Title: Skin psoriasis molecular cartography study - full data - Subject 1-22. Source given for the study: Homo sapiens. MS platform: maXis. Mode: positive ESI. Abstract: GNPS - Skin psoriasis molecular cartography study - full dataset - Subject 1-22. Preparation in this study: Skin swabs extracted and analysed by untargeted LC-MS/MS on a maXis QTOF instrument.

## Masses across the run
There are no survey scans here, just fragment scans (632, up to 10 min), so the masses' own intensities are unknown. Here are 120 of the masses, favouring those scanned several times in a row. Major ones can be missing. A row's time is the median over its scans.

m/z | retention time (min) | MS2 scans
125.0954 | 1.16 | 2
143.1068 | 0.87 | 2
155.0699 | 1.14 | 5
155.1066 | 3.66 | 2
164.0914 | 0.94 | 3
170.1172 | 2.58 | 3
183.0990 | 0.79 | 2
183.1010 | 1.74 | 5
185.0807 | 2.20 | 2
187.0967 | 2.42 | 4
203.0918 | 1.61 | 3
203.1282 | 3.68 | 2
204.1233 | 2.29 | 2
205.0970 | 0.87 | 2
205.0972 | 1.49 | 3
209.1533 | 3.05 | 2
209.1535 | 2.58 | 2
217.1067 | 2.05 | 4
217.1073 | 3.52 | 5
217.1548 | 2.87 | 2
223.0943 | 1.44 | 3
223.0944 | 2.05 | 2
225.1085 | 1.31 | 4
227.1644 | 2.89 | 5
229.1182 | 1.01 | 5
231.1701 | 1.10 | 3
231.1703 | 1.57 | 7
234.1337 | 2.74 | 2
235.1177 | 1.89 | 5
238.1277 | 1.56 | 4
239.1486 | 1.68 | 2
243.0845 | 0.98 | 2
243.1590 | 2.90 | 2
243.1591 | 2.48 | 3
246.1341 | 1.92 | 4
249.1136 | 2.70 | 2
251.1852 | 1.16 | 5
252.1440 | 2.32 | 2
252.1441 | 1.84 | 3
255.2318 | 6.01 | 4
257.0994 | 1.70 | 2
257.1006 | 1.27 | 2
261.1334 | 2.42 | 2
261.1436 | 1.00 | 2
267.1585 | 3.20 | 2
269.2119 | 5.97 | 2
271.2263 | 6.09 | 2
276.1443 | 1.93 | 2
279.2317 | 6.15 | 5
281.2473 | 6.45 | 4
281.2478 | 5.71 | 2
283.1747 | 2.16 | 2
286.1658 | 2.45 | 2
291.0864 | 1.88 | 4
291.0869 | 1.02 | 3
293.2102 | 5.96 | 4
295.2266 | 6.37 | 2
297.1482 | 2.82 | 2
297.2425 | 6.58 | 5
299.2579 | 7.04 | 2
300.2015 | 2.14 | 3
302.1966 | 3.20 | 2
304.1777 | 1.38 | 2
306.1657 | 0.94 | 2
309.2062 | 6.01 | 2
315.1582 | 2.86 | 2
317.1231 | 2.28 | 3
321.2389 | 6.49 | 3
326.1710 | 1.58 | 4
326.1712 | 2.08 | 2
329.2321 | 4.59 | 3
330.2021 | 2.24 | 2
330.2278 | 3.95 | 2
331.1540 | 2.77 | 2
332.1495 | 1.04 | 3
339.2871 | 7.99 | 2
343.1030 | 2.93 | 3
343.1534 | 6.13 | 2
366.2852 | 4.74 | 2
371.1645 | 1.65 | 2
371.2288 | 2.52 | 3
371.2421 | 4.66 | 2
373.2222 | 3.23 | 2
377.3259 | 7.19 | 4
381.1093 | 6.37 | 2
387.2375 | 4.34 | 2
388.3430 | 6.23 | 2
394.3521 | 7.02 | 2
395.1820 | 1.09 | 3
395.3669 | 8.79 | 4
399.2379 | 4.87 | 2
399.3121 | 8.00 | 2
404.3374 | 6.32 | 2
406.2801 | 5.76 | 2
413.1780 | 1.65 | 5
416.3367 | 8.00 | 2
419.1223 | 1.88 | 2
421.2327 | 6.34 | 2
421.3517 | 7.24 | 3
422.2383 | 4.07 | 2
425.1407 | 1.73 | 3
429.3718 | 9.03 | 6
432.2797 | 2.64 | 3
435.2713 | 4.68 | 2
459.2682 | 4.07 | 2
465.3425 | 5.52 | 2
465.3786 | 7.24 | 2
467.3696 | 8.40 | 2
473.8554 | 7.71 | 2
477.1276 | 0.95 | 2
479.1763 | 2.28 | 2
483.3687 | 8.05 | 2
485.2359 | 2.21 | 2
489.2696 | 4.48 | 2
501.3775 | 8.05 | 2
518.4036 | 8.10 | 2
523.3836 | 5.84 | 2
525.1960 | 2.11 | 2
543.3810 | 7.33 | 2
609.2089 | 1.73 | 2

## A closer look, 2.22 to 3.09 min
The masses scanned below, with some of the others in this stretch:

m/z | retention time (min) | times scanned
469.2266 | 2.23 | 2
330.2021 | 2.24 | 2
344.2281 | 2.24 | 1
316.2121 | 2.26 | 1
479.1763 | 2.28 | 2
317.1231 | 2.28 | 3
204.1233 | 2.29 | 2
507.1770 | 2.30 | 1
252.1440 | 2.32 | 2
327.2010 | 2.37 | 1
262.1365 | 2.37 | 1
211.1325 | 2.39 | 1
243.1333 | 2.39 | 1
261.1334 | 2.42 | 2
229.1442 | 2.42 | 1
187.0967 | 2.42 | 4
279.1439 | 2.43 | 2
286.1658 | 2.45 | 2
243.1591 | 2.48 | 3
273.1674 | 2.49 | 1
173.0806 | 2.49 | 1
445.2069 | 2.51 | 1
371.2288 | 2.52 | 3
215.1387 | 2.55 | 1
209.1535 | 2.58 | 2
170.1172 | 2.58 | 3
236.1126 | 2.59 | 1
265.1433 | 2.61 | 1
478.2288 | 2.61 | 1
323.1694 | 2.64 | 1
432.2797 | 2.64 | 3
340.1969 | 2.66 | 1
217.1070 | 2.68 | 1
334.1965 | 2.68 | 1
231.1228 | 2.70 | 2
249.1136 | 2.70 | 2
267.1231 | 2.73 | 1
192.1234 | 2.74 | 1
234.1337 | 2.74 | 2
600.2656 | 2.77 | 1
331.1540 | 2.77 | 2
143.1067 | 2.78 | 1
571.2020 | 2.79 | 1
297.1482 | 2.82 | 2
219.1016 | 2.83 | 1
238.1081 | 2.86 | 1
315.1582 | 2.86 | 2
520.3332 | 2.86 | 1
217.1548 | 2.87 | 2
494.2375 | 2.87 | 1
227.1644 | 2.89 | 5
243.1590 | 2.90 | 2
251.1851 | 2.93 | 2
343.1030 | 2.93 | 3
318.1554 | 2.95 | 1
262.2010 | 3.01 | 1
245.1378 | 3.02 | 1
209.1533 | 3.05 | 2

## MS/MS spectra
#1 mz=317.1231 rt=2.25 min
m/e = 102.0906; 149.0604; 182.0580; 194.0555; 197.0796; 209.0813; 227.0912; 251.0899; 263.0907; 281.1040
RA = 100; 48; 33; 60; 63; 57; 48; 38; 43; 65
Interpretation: Ion formula C14H21O8+; adduct and structure open. May be an in-source fragment. Estimated probability 1.00.
Peak assignments: 149.0604: C9H9O2+ | 182.0580: C9H10O4+• | 197.0796: C10H13O4+ | 209.0813: C11H13O4+ | 227.0912: C11H15O5+ | 251.0899: C13H15O5+ | 263.0907: C14H15O5+

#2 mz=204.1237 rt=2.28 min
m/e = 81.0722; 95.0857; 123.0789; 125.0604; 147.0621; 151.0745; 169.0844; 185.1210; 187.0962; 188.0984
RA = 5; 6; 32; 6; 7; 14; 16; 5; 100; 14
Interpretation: Ion C9H18NO4+, likely [M+NH4]+ of C9H14O4; structure open. This scan alone may not settle the call. Estimated probability 0.90.
Peak assignments: 95.0857: C7H11+ | 125.0604: C7H9O2+ | 151.0745: C9H11O2+ | 169.0844: C9H13O3+ | 187.0962: C9H15O4+

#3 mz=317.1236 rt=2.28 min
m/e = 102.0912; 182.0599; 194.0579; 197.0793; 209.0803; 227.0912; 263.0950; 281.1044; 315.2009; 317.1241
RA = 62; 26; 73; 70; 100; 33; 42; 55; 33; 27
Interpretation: Ion formula C14H21O8+; adduct and structure open. May be an in-source fragment. Estimated probability 0.94.
Peak assignments: 194.0579: C10H10O4+• | 197.0793: C10H13O4+ | 209.0803: C11H13O4+ | 227.0912: C11H15O5+ | 317.1241: C14H21O8+ (precursor)

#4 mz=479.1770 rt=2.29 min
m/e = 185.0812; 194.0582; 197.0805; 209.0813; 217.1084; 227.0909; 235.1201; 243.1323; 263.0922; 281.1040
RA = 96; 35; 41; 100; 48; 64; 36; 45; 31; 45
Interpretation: [M+H]+ of C20H30O13; probably Kelampayoside A, COc1cc(OC2OC(COC3OCC(O)(CO)C3O)C(O)C(O)C2O)cc(OC)c1OC or a near isomer. Estimated probability 0.86. Likely class: Organooxygen compounds.
Peak assignments: 185.0812: C9H13O4+ | 194.0582: C10H10O4+• | 197.0805: C10H13O4+ | 209.0813: C11H13O4+ | 217.1084: C10H17O5+ | 227.0909: C11H15O5+ | 263.0922: C14H15O5+
Candidates for C20H30O13 [M+H]+, with the chance of each: Kelampayoside A, COc1cc(OC2OC(COC3OCC(O)(CO)C3O)C(O)C(O)C2O)cc(OC)c1OC: 23% | COc1cc(OC2OC(COC3OCC(O)C(O)C3O)C(O)C(O)C2O)cc(OC)c1OC: 3% | other: 74%

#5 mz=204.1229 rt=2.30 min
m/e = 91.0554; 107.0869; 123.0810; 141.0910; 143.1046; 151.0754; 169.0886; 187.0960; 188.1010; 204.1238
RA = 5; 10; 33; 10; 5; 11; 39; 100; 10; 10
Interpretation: Ion C9H18NO4+, likely [M+NH4]+ of C9H14O4; structure open. Estimated probability 0.93.
Peak assignments: 123.0810: C8H11O+ | 141.0910: C8H13O2+ | 151.0754: C9H11O2+ | 187.0960: C9H15O4+ | 204.1238: C9H18NO4+ (precursor)
Candidates for C9H14O4 [M+NH4]+, with the chance of each: 5-(2-Methylpropyl)tetrahydro-2-oxo-3-furancarboxylic acid, CC(C)CC1CC(C(=O)O)C(=O)O1: 12% | 5-Butyltetrahydro-2-oxo-3-furancarboxylic acid, CCCCC1CC(C(=O)O)C(=O)O1: 5% | 3-(Carboxymethyl)-2,2-dimethylcyclobutanecarboxylic acid, CC1(C)C(CC(=O)O)CC1C(=O)O: 3% | 4-butyl-5-oxooxolane-2-carboxylic acid, CCCCC1CC(C(=O)O)OC1=O: 3% | other: 77%

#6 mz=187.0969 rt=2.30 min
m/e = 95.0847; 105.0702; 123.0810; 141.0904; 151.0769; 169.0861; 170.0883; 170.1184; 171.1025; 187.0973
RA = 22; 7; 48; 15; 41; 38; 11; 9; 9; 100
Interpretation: Ion C9H15O4+, likely [M+H]+ of C9H14O4; structure open. This scan alone may not settle the call. Estimated probability 0.91.
Peak assignments: 95.0847: C7H11+ | 105.0702: C8H9+ | 123.0810: C8H11O+ | 141.0904: C8H13O2+ | 169.0861: C9H13O3+ | 187.0973: C9H15O4+ (precursor)

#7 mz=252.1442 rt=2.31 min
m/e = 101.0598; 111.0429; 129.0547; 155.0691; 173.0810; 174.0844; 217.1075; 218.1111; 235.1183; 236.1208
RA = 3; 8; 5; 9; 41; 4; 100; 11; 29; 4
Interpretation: Ion C10H22NO6+, likely [M+NH4]+ of C10H18O6; structure open. Estimated probability 1.00.
Peak assignments: 111.0429: C6H7O2+ | 129.0547: C6H9O3+ | 155.0691: C8H11O3+ | 173.0810: C8H13O4+ | 217.1075: C10H17O5+ | 235.1183: C10H19O6+
Candidates for C10H18O6 [M+NH4]+, with the chance of each: 6-[2-(2-hydroxyethoxy)ethoxy]-6-oxohexanoic acid, O=C(O)CCCCC(=O)OCCOCCO: 43% | bis(2-hydroxyethyl) hexanedioate, O=C(CCCCC(=O)OCCO)OCCO: 16% | bis(2-hydroxyethyl) 2,3-dimethylbutanedioate, CC(C(=O)OCCO)C(C)C(=O)OCCO: 4% | CC(=COCCOCCO)C(=O)OCCO: 3% | other: 34%

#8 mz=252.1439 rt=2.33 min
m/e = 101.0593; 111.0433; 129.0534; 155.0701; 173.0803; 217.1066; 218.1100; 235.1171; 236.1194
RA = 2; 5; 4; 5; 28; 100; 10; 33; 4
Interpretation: Ion C10H22NO6+, likely [M+NH4]+ of C10H18O6; structure open. Estimated probability 1.00.
Peak assignments: 111.0433: C6H7O2+ | 155.0701: C8H11O3+ | 173.0803: C8H13O4+ | 217.1066: C10H17O5+ | 235.1171: C10H19O6+
Candidates for C10H18O6 [M+NH4]+, with the chance of each: 6-[2-(2-hydroxyethoxy)ethoxy]-6-oxohexanoic acid, O=C(O)CCCCC(=O)OCCOCCO: 43% | bis(2-hydroxyethyl) hexanedioate, O=C(CCCCC(=O)OCCO)OCCO: 16% | bis(2-hydroxyethyl) 2,3-dimethylbutanedioate, CC(C(=O)OCCO)C(C)C(=O)OCCO: 4% | CC(=COCCOCCO)C(=O)OCCO: 3% | other: 34%

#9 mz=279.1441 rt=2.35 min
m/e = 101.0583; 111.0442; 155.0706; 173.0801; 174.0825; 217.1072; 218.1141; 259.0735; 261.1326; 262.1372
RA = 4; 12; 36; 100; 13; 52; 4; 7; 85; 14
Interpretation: [M+H]+ of C12H22O7; a weak lead is O=C(CCCCC(=O)OCCOCCO)OCCO or something close to it. Estimated probability 0.52. Likely class: Fatty Acyls.
Peak assignments: 111.0442: C6H7O2+ | 173.0801: C8H13O4+ | 217.1072: C10H17O5+ | 261.1326: C12H21O6+
Candidates for C12H22O7 [M+H]+, with the chance of each: O=C(CCCCC(=O)OCCOCCO)OCCO: 27% | 6-[2-[2-(2-hydroxyethoxy)ethoxy]ethoxy]-6-oxohexanoic acid, O=C(O)CCCCC(=O)OCCOCCOCCO: 3% | other: 70%

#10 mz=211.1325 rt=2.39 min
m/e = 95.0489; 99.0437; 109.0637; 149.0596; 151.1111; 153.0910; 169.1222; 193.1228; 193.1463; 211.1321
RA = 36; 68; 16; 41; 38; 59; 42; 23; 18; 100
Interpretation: Ion formula C12H19O3+; adduct and structure open. Estimated probability 1.00.
Peak assignments: 95.0489: C6H7O+ | 99.0437: C5H7O2+ | 109.0637: C7H9O+ | 149.0596: C9H9O2+ | 151.1111: C10H15O+ | 153.0910: C9H13O2+ | 169.1222: C10H17O2+ | 193.1228: C12H17O2+ | 211.1321: C12H19O3+ (precursor)

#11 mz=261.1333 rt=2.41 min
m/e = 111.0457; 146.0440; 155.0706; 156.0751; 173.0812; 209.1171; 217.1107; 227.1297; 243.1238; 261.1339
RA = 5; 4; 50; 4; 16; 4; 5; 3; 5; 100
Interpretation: Elutes with scan 9, and the two masses fit one molecule, C12H22O7, as [M+H]+ there and [M+H-H2O]+ here. That would make the ion C12H21O6+.
Peak assignments: 155.0706: C8H11O3+ | 173.0812: C8H13O4+ | 243.1238: C12H19O5+ | 261.1339: C12H21O6+ (precursor)

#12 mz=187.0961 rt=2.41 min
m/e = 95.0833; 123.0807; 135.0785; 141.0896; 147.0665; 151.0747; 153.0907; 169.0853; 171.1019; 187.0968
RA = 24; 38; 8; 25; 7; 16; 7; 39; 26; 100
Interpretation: Ion C9H15O4+, likely [M+H]+ of C9H14O4; structure open. Estimated probability 0.91.
Peak assignments: 123.0807: C8H11O+ | 141.0896: C8H13O2+ | 151.0747: C9H11O2+ | 169.0853: C9H13O3+ | 187.0968: C9H15O4+ (precursor)

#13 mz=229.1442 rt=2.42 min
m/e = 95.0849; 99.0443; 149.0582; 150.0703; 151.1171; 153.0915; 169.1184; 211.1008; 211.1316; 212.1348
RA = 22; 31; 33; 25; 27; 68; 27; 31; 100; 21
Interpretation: Best ion formula, uncertain: C12H21O4+. Estimated probability 0.87.
Peak assignments: 95.0849: C7H11+ | 99.0443: C5H7O2+ | 153.0915: C9H13O2+ | 211.1316: C12H19O3+

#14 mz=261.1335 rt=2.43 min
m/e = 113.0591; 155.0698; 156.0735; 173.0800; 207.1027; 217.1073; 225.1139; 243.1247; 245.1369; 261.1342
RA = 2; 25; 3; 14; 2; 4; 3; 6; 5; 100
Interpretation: Appears at about the same time as scan 9, and the two masses fit one molecule, C12H22O7, as [M+H]+ there and [M+H-H2O]+ here. The ion is then C12H21O6+.
Peak assignments: 113.0591: C6H9O2+ | 155.0698: C8H11O3+ | 173.0800: C8H13O4+ | 207.1027: C12H15O3+ | 217.1073: C10H17O5+ | 261.1342: C12H21O6+ (precursor)

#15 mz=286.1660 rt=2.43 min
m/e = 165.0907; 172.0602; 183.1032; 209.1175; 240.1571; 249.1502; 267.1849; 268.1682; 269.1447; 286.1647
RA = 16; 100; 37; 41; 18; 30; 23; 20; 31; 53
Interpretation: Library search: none. Formula: undetermined.

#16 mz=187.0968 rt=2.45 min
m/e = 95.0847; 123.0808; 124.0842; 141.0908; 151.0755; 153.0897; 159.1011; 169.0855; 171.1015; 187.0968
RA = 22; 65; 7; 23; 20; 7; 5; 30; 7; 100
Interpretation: Ion C9H15O4+, likely [M+H]+ of C9H14O4; structure open. Estimated probability 0.93.
Peak assignments: 95.0847: C7H11+ | 123.0808: C8H11O+ | 141.0908: C8H13O2+ | 151.0755: C9H11O2+ | 159.1011: C8H15O3+ | 169.0855: C9H13O3+ | 187.0968: C9H15O4+ (precursor)
Candidates for C9H14O4 [M+H]+, with the chance of each: 3-(7-oxooxepan-2-yl)propanoic acid, O=C(O)CCC1CCCCC(=O)O1: 6% | other: 94%

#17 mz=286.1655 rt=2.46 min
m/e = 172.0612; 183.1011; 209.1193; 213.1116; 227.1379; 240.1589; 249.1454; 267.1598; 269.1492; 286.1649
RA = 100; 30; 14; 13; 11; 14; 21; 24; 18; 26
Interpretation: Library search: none. Formula: undetermined. Neutral losses: CH2O2 to 240.1589.

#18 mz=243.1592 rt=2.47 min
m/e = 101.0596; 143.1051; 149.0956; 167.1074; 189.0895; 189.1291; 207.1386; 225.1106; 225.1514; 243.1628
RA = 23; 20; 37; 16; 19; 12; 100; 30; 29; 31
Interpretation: Best ion formula, uncertain: C13H23O4+.

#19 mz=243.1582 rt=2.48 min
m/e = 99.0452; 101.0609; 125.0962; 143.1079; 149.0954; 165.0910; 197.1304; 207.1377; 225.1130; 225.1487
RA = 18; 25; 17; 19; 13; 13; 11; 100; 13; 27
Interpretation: Ion formula C13H23O4+; adduct and structure open. Estimated probability 0.98.
Peak assignments: 99.0452: C5H7O2+ | 125.0962: C8H13O+ | 149.0954: C10H13O+ | 165.0910: C10H13O2+ | 207.1377: C13H19O2+ | 225.1487: C13H21O3+

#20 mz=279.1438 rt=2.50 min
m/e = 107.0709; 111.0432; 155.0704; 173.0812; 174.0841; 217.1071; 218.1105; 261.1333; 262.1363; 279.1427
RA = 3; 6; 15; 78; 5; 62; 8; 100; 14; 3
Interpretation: [M+H]+ of C12H22O7; a weak lead is O=C(CCCCC(=O)OCCOCCO)OCCO or something close to it. Estimated probability 0.52. Likely class: Fatty Acyls.
Peak assignments: 111.0432: C6H7O2+ | 173.0812: C8H13O4+ | 217.1071: C10H17O5+ | 261.1333: C12H21O6+ | 279.1427: C12H23O7+ (precursor)
Candidates for C12H22O7 [M+H]+, with the chance of each: O=C(CCCCC(=O)OCCOCCO)OCCO: 27% | 6-[2-[2-(2-hydroxyethoxy)ethoxy]ethoxy]-6-oxohexanoic acid, O=C(O)CCCCC(=O)OCCOCCOCCO: 3% | other: 70%

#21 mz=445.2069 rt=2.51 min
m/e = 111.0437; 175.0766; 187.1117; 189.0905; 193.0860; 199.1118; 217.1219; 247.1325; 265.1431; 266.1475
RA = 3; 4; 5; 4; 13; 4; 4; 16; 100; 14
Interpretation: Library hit: C(C)(C=CC1(O)C2(C)COC1(C)CC(OC1OC(CO)C(O)C(O)C1O)C2)=CC(=O)O; C21H32O10; [M+H]+. Stereochemistry is not determined. Class: Lipids and lipid-like molecules > Prenol lipids.
Peak assignments: 111.0437: C6H7O2+ | 187.1117: C13H15O+ | 193.0860: C11H13O3+ | 199.1118: C14H15O+ | 217.1219: C14H17O2+ | 247.1325: C15H19O3+ | 265.1431: C15H21O4+

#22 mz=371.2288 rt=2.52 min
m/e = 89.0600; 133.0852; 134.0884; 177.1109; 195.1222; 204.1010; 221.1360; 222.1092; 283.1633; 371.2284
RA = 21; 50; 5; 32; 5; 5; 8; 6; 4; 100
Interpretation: Best ion formula, uncertain: C16H35O9+. Estimated probability 0.79.
Peak assignments: 89.0600: C4H9O2+ | 133.0852: C6H13O3+ | 177.1109: C8H17O4+ | 195.1222: C8H19O5+ | 371.2284: C16H35O9+ (precursor)

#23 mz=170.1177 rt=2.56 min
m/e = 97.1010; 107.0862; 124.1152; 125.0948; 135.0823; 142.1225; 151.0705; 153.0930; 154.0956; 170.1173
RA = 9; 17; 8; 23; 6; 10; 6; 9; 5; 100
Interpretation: Ion formula C9H16NO2+; adduct and structure open. Estimated probability 1.00.
Peak assignments: 97.1010: C7H13+ | 107.0862: C8H11+ | 125.0948: C8H13O+ | 142.1225: C8H16NO+ | 170.1173: C9H16NO2+ (precursor)

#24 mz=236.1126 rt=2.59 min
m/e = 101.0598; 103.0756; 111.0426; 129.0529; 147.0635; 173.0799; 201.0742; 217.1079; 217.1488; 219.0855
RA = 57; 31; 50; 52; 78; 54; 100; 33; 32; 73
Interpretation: Best ion formula, uncertain: C9H18NO6+. Much of the strong signal is not assigned to this ion.

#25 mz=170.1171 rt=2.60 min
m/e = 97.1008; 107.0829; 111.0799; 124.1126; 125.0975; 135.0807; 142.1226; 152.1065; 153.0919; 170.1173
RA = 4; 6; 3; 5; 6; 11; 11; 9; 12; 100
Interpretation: Ion formula C9H16NO2+; adduct and structure open. Estimated probability 1.00.
Peak assignments: 97.1008: C7H13+ | 111.0799: C7H11O+ | 124.1126: C8H14N+ | 135.0807: C9H11O+ | 142.1226: C8H16NO+ | 152.1065: C9H14NO+ | 153.0919: C9H13O2+ | 170.1173: C9H16NO2+ (precursor)

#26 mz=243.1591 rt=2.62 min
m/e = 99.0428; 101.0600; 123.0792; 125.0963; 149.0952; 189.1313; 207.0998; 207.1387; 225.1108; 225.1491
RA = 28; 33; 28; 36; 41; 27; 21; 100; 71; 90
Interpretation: Ion formula C13H23O4+; adduct and structure open. Estimated probability 0.98.
Peak assignments: 99.0428: C5H7O2+ | 101.0600: C5H9O2+ | 123.0792: C8H11O+ | 125.0963: C8H13O+ | 149.0952: C10H13O+ | 207.1387: C13H19O2+ | 225.1491: C13H21O3+

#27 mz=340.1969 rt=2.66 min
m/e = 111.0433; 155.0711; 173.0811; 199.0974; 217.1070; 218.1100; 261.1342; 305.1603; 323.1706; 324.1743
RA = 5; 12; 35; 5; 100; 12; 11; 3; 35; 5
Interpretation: Ion C14H30NO8+, likely [M+NH4]+ of C14H26O8; structure open. Much of the strong signal is not assigned to this ion.

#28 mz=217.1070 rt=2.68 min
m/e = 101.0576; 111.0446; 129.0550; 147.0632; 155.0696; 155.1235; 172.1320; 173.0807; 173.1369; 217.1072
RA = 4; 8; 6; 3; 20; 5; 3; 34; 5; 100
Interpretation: Tentatively Lactone G (AA-DEG), O=C1CCCCC(=O)OCCOCCO1 (C10H16O5, [M+H]+). This scan alone may not settle the call. Estimated probability 0.58.
Peak assignments: 111.0446: C6H7O2+ | 129.0550: C6H9O3+ | 155.0696: C8H11O3+ | 173.0807: C8H13O4+ | 217.1072: C10H17O5+ (precursor)
Candidates for C10H16O5 [M+H]+, with the chance of each: Lactone G (AA-DEG), O=C1CCCCC(=O)OCCOCCO1: 58% | other: 42%

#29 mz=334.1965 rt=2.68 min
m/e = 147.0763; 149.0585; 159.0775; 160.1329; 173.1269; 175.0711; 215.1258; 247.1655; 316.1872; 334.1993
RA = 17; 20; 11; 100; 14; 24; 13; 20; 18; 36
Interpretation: Ion C14H28N3O6+, likely [M+H]+ of C14H27N3O6; structure open. Estimated probability 0.96. Likely class: Polypeptides.
Peak assignments: 147.0763: C5H11N2O3+ | 159.0775: C6H11N2O3+ | 160.1329: C8H18NO2+ | 173.1269: C8H17N2O2+ | 175.0711: C6H11N2O4+ | 247.1655: C11H23N2O4+ | 316.1872: C14H26N3O5+ | 334.1993: C14H28N3O6+ (precursor)
Candidates for C14H27N3O6 [M+H]+, with the chance of each: CCOC(=O)C(CC(C)C)NC(=O)C(CO)NC(=O)C(N)CO (in silico): 12% | other: 88%

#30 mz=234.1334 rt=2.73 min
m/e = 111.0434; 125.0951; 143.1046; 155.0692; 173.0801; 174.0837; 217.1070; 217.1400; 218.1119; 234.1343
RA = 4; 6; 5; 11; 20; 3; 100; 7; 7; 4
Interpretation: Elutes with scan 28, and the two masses fit one molecule, C10H16O5, as [M+H]+ there and [M+NH4]+ here. So this ion is probably C10H20NO5+.
Peak assignments: 125.0951: C8H13O+ | 155.0692: C8H11O3+ | 173.0801: C8H13O4+ | 217.1070: C10H17O5+ | 234.1343: C10H20NO5+ (precursor)

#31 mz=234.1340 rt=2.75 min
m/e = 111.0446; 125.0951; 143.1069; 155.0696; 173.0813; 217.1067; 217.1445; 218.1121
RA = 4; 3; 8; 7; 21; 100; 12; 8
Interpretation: Comes out with scan 28, and the two masses fit one molecule, C10H16O5, as [M+H]+ there and [M+NH4]+ here. So this ion is probably C10H20NO5+.
Peak assignments: 111.0446: C6H7O2+ | 143.1069: C8H15O2+ | 155.0696: C8H11O3+ | 173.0813: C8H13O4+ | 217.1067: C10H17O5+

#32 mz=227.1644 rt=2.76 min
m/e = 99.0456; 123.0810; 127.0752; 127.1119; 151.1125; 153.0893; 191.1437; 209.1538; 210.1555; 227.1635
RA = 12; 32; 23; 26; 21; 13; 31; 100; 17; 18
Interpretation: Ion C13H23O3+, likely [M+H]+ of C13H22O3; structure open. Estimated probability 0.91.
Peak assignments: 123.0810: C8H11O+ | 127.0752: C7H11O2+ | 127.1119: C8H15O+ | 151.1125: C10H15O+ | 191.1437: C13H19O+ | 209.1538: C13H21O2+ | 227.1635: C13H23O3+ (precursor)

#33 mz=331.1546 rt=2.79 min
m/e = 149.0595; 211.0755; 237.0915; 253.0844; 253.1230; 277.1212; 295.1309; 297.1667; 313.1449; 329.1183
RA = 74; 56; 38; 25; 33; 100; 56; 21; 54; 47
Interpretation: Ion C19H23O5+, likely [M+H]+ of C19H22O5; structure open. Estimated probability 0.95.
Peak assignments: 149.0595: C9H9O2+ | 211.0755: C14H11O2+ | 237.0915: C16H13O2+ | 253.0844: C16H13O3+ | 253.1230: C17H17O2+ | 277.1212: C19H17O2+ | 295.1309: C19H19O3+ | 313.1449: C19H21O4+
Candidates for C19H22O5 [M+H]+, with the chance of each: Oc1ccc2cc1-c1cc(ccc1O)CC(O)C(O)CCC(O)C2: 24% | Oc1ccc2cc1-c1cc(ccc1O)CC(O)C(O)CC(O)CC2: 9% | other: 67%

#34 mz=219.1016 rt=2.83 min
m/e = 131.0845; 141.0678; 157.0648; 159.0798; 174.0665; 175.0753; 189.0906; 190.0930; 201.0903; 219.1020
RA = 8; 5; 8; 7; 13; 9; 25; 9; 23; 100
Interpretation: Ion formula C13H15O3+; adduct and structure open. Estimated probability 1.00.
Peak assignments: 131.0845: C10H11+ | 157.0648: C11H9O+ | 159.0798: C11H11O+ | 174.0665: C11H10O2+• | 175.0753: C11H11O2+ | 189.0906: C12H13O2+ | 201.0903: C13H13O2+ | 219.1020: C13H15O3+ (precursor)

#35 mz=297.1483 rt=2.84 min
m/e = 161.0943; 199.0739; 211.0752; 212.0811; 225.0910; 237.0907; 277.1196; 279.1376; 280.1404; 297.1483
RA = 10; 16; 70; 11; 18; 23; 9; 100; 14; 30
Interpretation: Ion C19H21O3+, likely [M+H]+ of C19H20O3; structure open. Estimated probability 0.95.
Peak assignments: 199.0739: C13H11O2+ | 211.0752: C14H11O2+ | 225.0910: C15H13O2+ | 237.0907: C16H13O2+ | 279.1376: C19H19O2+ | 297.1483: C19H21O3+ (precursor)
Candidates for C19H20O3 [M+H]+, with the chance of each: Acerogenin L, O=C1CCCCc2ccc(cc2)Oc2cc(ccc2O)CC1: 11% | Oc1ccc2cc1Oc1ccc(cc1)CCC(O)CCC=C2 (in silico): 5% | other: 84%

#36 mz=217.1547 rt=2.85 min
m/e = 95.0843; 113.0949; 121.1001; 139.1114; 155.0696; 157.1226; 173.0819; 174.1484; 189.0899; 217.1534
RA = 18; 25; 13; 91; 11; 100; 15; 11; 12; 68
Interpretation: Ion C10H21N2O3+, likely [M+H]+ of C10H20N2O3; structure open. Estimated probability 0.71.
Peak assignments: 95.0843: C7H11+ | 113.0949: C7H13O+ | 121.1001: C9H13+ | 139.1114: C9H15O+ | 157.1226: C9H17O2+ | 174.1484: C9H20NO2+ | 217.1534: C10H21N2O3+ (precursor)

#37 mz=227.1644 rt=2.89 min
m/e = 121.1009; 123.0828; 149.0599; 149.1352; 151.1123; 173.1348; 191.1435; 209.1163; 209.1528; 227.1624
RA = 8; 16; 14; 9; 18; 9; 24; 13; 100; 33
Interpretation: Ion formula C13H23O3+; adduct and structure open. Estimated probability 0.99.
Peak assignments: 121.1009: C9H13+ | 151.1123: C10H15O+ | 191.1435: C13H19O+ | 209.1528: C13H21O2+ | 227.1624: C13H23O3+ (precursor)

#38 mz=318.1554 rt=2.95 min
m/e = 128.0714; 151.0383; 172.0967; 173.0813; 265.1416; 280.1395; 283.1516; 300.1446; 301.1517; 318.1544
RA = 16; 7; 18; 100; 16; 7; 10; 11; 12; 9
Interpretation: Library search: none. Formula: undetermined. Neutral losses: H2O to 300.1446, C6H10O4 to 172.0967. Low-mass fragments fit 128.0714 C6H10NO2+.

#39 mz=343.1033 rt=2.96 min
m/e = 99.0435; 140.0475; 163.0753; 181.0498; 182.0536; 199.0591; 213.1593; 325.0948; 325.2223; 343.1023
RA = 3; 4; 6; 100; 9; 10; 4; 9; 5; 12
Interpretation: Ion formula C15H19O9+; adduct and structure open. Estimated probability 0.99.
Peak assignments: 163.0753: C10H11O2+ | 181.0498: C9H9O4+ | 199.0591: C9H11O5+ | 343.1023: C15H19O9+ (precursor)

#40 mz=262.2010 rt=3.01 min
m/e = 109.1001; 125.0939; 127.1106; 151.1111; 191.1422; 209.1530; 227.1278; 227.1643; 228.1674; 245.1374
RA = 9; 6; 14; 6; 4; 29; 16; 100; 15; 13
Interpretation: Ion C13H28NO4+, likely [M+NH4]+ of C13H24O4; structure open. Estimated probability 0.99.
Peak assignments: 109.1001: C8H13+ | 127.1106: C8H15O+ | 151.1111: C10H15O+ | 191.1422: C13H19O+ | 209.1530: C13H21O2+ | 227.1643: C13H23O3+

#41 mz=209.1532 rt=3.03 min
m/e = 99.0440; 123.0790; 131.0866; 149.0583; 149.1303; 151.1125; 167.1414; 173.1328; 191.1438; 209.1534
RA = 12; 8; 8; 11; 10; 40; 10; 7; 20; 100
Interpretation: Ion formula C13H21O2+; adduct and structure open. Estimated probability 1.00.
Peak assignments: 99.0440: C5H7O2+ | 131.0866: C10H11+ | 151.1125: C10H15O+ | 173.1328: C13H17+ | 191.1438: C13H19O+ | 209.1534: C13H21O2+ (precursor)
Candidates for C13H20O2 [M+H]+, with the chance of each: CC(=O)C=CC12OC1(C)CCCC2(C)C: 33% | hydroxy-beta-ionone, CC(=O)C=CC1=C(C)CC(O)CC1(C)C: 5% | other: 62%

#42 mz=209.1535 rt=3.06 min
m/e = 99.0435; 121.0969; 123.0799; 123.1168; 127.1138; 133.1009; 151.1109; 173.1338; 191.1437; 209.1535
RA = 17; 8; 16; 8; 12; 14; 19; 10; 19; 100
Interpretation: Ion formula C13H21O2+; adduct and structure open. Estimated probability 1.00.
Peak assignments: 99.0435: C5H7O2+ | 123.0799: C8H11O+ | 123.1168: C9H15+ | 133.1009: C10H13+ | 151.1109: C10H15O+ | 191.1437: C13H19O+ | 209.1535: C13H21O2+ (precursor)

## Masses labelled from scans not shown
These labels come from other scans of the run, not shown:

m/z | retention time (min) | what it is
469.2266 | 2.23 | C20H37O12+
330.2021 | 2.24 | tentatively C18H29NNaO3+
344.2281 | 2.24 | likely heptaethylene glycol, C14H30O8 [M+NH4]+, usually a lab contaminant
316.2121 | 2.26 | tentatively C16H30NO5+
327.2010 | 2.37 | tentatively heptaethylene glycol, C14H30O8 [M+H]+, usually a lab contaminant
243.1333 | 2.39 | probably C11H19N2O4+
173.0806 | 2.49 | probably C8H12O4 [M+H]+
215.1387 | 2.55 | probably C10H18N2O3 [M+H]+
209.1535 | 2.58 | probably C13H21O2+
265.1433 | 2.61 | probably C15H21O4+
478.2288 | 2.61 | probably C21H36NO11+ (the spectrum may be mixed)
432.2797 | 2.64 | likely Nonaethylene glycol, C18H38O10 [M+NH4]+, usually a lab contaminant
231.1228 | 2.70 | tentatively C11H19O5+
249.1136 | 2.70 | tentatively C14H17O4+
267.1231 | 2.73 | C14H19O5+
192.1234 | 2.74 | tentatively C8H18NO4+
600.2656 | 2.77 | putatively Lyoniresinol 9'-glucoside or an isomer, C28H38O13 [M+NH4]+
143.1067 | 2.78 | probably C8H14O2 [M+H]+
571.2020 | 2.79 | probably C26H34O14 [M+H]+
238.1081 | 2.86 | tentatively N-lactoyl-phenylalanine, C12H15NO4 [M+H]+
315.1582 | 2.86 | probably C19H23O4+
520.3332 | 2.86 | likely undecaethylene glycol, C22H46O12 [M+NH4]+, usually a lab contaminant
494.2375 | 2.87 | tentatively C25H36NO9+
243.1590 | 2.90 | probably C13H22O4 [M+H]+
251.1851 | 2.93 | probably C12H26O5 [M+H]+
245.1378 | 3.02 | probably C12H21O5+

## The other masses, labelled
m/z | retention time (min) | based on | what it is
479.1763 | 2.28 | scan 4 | likely Kelampayoside A or an isomer, C20H30O13 [M+H]+
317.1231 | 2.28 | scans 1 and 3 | C14H21O8+
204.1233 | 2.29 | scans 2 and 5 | probably C9H14O4 [M+NH4]+
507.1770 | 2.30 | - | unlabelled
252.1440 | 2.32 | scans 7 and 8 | probably C10H18O6 [M+NH4]+
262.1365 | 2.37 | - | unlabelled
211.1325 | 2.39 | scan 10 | C12H19O3+
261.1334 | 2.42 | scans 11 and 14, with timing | probably [M+H-H2O]+ of the molecule that gives 279.1439 (tentatively O=C(CCCCC(=O)OCCOCCO)OCCO or an isomer), usually a lab contaminant
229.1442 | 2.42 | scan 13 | tentatively C12H21O4+
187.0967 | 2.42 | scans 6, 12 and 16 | probably C9H14O4 [M+H]+
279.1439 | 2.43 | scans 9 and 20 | tentatively O=C(CCCCC(=O)OCCOCCO)OCCO or an isomer, C12H22O7 [M+H]+, usually a lab contaminant
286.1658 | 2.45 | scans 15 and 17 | unlabelled
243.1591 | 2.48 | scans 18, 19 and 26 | tentatively C13H23O4+
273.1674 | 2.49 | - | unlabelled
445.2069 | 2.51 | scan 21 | putatively CC(C=CC1(O)C2(C)COC1(C)CC(OC1OC(CO)C(O)C(O)C1O)C2)=CC(=O)O or an isomer, C21H32O10 [M+H]+
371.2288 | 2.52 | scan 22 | tentatively C16H35O9+
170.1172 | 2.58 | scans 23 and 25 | C9H16NO2+
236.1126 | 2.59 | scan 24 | tentatively C9H18NO6+ (the spectrum may be mixed)
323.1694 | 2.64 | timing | probably [M+H]+ of the molecule that gives 340.1969 (C14H26O8)
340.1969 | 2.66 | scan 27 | probably C14H26O8 [M+NH4]+ (the spectrum may be mixed)
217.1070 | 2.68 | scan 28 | tentatively Lactone G (AA-DEG), C10H16O5 [M+H]+, usually a lab contaminant
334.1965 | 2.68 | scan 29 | probably C14H27N3O6 [M+H]+
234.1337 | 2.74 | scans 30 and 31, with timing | probably [M+NH4]+ of the molecule that gives 217.1070 (tentatively Lactone G (AA-DEG)), usually a lab contaminant
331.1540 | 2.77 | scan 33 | probably C19H22O5 [M+H]+
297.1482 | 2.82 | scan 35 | probably C19H20O3 [M+H]+
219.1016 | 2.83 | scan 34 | C13H15O3+
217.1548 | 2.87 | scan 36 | probably C10H20N2O3 [M+H]+
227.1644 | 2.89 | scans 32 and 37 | probably C13H22O3 [M+H]+
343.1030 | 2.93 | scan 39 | C15H19O9+
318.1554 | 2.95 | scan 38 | unlabelled
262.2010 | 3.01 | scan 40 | probably C13H24O4 [M+NH4]+
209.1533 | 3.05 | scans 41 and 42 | C13H21O2+

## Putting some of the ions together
- At 2.43 min, 2 masses probably come from one molecule, tentatively O=C(CCCCC(=O)OCCOCCO)OCCO or an isomer (C12H22O7), usually a lab contaminant: 279.1439 [M+H]+ and 261.1334 [M+H-H2O]+.
- At 2.66 min, 2 masses probably come from one molecule, C14H26O8: 340.1969 [M+NH4]+ and 323.1694 [M+H]+.
- At 2.68 min, 2 masses probably come from one molecule, tentatively Lactone G (AA-DEG) (C10H16O5), usually a lab contaminant: 217.1070 [M+H]+ and 234.1337 [M+NH4]+.